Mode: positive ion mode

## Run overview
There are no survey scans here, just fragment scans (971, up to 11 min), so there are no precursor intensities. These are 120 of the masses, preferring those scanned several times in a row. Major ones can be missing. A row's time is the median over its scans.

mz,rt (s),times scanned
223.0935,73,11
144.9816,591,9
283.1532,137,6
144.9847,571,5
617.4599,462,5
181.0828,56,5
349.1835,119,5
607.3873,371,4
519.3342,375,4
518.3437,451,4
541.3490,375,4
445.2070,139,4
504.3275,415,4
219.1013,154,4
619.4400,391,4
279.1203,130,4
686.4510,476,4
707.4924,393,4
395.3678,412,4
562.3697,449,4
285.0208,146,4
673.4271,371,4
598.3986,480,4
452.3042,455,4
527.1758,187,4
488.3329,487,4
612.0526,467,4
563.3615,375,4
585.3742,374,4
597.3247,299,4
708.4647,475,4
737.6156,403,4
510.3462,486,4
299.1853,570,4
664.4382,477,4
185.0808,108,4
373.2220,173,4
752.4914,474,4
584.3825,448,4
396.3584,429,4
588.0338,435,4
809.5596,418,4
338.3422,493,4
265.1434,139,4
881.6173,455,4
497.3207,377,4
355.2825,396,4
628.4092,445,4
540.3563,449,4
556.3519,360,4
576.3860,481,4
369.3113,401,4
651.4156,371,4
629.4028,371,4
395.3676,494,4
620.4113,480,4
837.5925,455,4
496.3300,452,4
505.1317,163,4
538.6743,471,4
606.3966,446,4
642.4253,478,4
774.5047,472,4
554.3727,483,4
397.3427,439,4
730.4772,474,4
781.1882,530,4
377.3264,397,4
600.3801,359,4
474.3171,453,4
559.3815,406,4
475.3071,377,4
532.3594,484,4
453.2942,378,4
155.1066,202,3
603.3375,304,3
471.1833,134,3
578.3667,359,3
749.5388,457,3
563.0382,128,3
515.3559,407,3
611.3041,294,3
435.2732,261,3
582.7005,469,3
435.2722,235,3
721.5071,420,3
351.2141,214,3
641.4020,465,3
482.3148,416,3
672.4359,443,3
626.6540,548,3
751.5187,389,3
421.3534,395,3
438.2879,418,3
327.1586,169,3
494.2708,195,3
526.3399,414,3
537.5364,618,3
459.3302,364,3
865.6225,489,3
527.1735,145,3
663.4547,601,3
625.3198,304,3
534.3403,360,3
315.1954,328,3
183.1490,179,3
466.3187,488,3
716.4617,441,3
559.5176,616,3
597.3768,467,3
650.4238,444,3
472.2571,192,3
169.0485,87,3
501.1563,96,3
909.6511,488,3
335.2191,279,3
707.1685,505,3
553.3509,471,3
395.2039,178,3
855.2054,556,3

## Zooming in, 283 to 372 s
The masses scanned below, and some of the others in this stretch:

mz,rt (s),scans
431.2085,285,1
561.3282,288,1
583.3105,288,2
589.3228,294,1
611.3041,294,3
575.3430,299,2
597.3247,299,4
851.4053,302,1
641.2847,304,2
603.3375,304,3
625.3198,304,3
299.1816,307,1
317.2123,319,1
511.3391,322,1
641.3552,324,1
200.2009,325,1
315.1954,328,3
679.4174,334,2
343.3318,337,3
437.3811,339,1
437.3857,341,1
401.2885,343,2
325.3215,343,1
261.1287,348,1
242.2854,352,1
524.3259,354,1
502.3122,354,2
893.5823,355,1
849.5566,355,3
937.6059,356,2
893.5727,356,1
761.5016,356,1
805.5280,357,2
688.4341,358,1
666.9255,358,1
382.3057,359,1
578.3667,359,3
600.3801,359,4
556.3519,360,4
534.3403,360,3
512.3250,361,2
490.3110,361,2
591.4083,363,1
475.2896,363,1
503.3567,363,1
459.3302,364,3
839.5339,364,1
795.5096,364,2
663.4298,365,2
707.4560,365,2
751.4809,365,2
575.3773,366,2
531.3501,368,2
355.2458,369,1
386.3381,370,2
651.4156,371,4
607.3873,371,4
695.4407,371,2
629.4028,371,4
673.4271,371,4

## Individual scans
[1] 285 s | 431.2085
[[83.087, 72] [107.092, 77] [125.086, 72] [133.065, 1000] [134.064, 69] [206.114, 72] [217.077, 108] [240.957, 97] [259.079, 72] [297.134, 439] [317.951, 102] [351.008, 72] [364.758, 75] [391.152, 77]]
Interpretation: Best ion formula, uncertain: C24H31O7+. A better scan would help confirm this. (p = 0.78).
Fragment ions: 133.065 C9H9O+

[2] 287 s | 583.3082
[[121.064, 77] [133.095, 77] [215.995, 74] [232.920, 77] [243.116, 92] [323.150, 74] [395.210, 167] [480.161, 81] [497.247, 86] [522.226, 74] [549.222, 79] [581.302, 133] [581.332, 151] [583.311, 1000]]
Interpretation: Composition C28H48NaO11+; not identified further. This ion alone may not settle the call.

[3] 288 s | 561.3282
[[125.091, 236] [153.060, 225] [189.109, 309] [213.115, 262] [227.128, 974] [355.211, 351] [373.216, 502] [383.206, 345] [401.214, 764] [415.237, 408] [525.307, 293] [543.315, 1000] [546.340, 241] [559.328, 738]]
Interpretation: Composition C28H49O11+; not identified further. A better scan would help confirm this.

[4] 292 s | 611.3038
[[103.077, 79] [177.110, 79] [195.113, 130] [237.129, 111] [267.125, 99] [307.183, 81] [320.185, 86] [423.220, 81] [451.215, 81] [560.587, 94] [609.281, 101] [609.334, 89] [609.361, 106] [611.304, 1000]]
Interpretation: Best ion formula, uncertain: C29H48NaO12+. A better scan would help confirm this.

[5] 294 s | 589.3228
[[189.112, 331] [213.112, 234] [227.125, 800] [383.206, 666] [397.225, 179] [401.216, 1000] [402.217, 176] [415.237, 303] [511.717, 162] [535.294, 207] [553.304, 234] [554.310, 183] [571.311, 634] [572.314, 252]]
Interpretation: Composition C29H49O12+; not identified further. A better scan would help confirm this.

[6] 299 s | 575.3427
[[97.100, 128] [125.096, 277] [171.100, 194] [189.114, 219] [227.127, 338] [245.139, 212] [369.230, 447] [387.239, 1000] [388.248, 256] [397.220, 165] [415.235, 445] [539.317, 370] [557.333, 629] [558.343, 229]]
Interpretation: Composition C29H51O11+; not identified further. A better scan would help confirm this.

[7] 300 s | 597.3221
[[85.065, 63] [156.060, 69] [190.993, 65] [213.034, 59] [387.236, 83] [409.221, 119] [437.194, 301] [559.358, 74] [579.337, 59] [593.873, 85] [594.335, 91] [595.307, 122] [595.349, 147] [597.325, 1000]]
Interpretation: Best ion formula, uncertain: C29H50NaO11+. A better scan would help confirm this.

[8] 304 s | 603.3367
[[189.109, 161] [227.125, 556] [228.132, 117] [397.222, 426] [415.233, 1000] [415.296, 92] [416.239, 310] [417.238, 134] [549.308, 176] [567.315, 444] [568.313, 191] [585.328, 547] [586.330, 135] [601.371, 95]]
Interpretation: Best ion formula, uncertain: C30H51O12+. This ion alone may not settle the call. (p = 0.89).
Fragment ions: 585.328 C30H49O11+; 567.315 C30H47O10+; 415.233 C21H35O8+; 397.222 C21H33O7+

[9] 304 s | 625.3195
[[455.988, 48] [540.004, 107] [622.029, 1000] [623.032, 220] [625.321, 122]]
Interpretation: Best ion formula, uncertain: C30H50NaO12+. This ion alone may not settle the call. Some main peaks are unassigned, so the spectrum may be mixed.

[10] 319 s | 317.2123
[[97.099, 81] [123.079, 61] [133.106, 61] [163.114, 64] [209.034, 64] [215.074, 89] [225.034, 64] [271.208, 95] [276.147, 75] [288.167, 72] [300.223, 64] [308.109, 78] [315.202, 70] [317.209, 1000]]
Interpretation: Best ion formula, uncertain: C20H29O3+. A better scan would help confirm this.

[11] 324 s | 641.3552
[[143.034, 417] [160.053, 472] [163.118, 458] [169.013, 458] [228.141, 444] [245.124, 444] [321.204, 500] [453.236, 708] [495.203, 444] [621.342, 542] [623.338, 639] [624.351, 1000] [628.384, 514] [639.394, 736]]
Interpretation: Best ion formula, uncertain: C33H53O12+. This ion alone may not settle the call. Some main peaks are unassigned, so the spectrum may be mixed.

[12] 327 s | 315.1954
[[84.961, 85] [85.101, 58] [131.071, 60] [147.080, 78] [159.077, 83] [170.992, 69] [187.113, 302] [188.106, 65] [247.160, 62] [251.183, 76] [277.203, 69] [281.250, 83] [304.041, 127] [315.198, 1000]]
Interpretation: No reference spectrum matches. No formula scored well. Fragments with one fitting formula: 85.101 C6H13+.

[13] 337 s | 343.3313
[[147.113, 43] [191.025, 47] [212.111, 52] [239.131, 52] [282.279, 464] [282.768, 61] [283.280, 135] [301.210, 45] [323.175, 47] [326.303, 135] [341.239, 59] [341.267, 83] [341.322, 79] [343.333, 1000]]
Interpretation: Likely formula C20H42N2O2 ([M+H]+, ion C20H43N2O2+).

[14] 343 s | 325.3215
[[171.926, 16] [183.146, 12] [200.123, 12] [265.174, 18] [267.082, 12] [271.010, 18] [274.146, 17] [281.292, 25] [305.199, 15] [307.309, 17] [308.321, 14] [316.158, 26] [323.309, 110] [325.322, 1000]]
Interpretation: Composition C20H41N2O+; not identified further. A better scan would help confirm this.

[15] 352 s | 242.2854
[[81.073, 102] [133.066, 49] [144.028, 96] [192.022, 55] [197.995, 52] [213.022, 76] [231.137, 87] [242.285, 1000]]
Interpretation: Best ion formula, uncertain: C16H36N+. A better scan would help confirm this.

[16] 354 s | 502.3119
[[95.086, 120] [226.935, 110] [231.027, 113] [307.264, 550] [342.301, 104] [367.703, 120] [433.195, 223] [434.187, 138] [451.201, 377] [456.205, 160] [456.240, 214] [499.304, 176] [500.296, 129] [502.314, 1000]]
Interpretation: Best ion formula, uncertain: C27H45NNaO6+. A better scan would help confirm this.

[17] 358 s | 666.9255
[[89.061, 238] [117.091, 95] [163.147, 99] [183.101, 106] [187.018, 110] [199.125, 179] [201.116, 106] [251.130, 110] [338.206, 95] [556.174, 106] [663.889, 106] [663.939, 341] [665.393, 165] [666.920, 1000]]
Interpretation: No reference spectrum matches. No formula scored well. Fragments with one fitting formula: 117.091 C6H13O2+.

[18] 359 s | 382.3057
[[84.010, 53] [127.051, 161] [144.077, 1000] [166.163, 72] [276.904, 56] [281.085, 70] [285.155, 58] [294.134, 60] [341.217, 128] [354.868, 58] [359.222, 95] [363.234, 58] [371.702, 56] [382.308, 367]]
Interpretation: Best ion formula, uncertain: C21H40N3O3+. A better scan would help confirm this. (p = 0.81).
Fragment ions: 382.308 C21H40N3O3+ (precursor); 144.077 C5H10N3O2+

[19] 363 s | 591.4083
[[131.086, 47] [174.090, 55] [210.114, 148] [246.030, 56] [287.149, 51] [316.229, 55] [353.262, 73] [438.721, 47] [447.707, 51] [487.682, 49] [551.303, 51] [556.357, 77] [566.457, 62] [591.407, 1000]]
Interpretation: Composition C29H60NaO10+; not identified further. This ion alone may not settle the call.

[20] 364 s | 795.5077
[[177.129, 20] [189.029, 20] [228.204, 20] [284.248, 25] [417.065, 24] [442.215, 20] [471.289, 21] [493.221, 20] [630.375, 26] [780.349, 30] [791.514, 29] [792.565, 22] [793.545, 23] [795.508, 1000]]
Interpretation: Composition C38H76NaO15+; not identified further. This ion alone may not settle the call.

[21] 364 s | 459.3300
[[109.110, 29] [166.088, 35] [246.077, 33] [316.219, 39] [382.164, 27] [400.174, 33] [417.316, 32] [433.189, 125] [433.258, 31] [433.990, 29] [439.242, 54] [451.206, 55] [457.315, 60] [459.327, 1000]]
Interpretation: Composition C23H48NaO7+; not identified further. This ion alone may not settle the call.

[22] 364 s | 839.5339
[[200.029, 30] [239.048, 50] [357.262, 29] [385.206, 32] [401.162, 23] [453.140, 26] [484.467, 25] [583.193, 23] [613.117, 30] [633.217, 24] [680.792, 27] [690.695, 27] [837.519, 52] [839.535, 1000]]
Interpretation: Best ion formula, uncertain: C40H80NaO16+. This ion alone may not settle the call.

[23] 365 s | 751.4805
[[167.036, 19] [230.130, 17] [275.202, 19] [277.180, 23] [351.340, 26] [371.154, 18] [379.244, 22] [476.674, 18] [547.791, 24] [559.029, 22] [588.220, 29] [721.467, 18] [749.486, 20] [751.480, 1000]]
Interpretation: Best ion formula, uncertain: C36H72NaO14+. A better scan would help confirm this.

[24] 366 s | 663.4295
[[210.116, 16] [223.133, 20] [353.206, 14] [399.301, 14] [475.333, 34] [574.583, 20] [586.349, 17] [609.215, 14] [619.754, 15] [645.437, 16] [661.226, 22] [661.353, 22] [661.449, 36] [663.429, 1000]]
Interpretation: Best ion formula, uncertain: C32H64NaO12+. This ion alone may not settle the call.

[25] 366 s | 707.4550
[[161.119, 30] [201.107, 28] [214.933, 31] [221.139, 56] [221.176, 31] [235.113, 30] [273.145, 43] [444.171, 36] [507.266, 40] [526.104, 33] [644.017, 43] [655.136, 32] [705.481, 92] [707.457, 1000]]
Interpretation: Best ion formula, uncertain: C34H68NaO13+. A better scan would help confirm this.

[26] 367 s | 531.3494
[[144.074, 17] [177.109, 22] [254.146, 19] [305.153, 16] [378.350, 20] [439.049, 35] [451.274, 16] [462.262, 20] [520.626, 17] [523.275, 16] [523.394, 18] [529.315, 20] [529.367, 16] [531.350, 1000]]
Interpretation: Best ion formula, uncertain: C26H52NaO9+. This ion alone may not settle the call.

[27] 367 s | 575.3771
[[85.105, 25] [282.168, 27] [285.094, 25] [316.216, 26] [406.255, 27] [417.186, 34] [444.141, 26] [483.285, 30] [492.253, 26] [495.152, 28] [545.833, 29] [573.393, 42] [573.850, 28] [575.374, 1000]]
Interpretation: Best ion formula, uncertain: C28H56NaO10+. A better scan would help confirm this.

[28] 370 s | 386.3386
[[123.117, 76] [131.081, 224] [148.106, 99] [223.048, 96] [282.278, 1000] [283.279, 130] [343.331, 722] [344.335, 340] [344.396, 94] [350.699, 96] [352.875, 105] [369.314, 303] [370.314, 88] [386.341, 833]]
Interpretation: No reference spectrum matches. No formula scored well. Losses from the precursor: HNCO to 343.331. Fragments with one fitting formula: 131.081 C5H11N2O2+, 123.117 C9H15+.

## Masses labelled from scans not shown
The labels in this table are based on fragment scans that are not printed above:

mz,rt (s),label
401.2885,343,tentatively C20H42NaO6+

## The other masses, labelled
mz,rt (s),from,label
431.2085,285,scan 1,tentatively C24H31O7+
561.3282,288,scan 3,probably C28H49O11+
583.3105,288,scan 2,probably C28H48NaO11+
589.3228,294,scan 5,probably C29H49O12+
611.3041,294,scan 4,tentatively C29H48NaO12+
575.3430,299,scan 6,probably C29H51O11+
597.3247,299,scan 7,tentatively C29H50NaO11+
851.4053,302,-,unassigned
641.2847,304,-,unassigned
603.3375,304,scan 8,tentatively C30H51O12+
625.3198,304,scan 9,tentatively C30H50NaO12+ (the spectrum may be mixed)
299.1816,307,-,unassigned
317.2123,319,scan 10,tentatively C20H29O3+
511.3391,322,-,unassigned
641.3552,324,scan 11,tentatively C33H53O12+ (the spectrum may be mixed)
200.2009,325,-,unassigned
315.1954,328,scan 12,unassigned
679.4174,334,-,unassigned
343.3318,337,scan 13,probably C20H42N2O2 [M+H]+
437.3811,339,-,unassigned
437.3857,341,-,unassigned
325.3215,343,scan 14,probably C20H41N2O+
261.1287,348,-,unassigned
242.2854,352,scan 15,tentatively C16H36N+
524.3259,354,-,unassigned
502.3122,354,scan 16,tentatively C27H45NNaO6+
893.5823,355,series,"likely a PEG-type polymer or detergent, one of a series 44.026 Da apart in neutral mass"
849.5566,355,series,"likely a PEG-type polymer or detergent, one of a series 44.026 Da apart in neutral mass"
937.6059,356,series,"likely a PEG-type polymer or detergent, one of a series 44.026 Da apart in neutral mass"
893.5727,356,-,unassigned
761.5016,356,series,"likely a PEG-type polymer or detergent, one of a series 44.026 Da apart in neutral mass"
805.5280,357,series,"likely a PEG-type polymer or detergent, one of a series 44.026 Da apart in neutral mass"
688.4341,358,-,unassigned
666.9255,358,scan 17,unassigned
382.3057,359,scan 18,tentatively C21H40N3O3+
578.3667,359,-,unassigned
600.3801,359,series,"likely a PEG-type polymer or detergent, one of a series 44.026 Da apart in neutral mass"
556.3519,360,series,"likely a PEG-type polymer or detergent, one of a series 44.026 Da apart in neutral mass"
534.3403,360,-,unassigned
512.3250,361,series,"likely a PEG-type polymer or detergent, one of a series 44.026 Da apart in neutral mass"
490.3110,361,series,"likely a PEG-type polymer or detergent, one of a series 44.026 Da apart in neutral mass"
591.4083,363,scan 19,probably C29H60NaO10+
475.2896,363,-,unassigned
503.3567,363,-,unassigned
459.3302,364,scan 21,probably C23H48NaO7+
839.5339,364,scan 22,"tentatively C40H80NaO16+, in a PEG-type series, so probably a contaminant"
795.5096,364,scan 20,"probably C38H76NaO15+, in a PEG-type series, so probably a contaminant"
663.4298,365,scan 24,"tentatively C32H64NaO12+, in a PEG-type series, so probably a contaminant"
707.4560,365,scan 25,"tentatively C34H68NaO13+, in a PEG-type series, so probably a contaminant"
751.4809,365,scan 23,"tentatively C36H72NaO14+, in a PEG-type series, so probably a contaminant"
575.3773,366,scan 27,tentatively C28H56NaO10+
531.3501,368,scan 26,tentatively C26H52NaO9+
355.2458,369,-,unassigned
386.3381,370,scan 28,unassigned
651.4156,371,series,"likely a PEG-type polymer or detergent, one of a series 44.026 Da apart in neutral mass"
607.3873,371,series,"likely a PEG-type polymer or detergent, one of a series 44.026 Da apart in neutral mass"
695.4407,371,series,"likely a PEG-type polymer or detergent, one of a series 44.026 Da apart in neutral mass"
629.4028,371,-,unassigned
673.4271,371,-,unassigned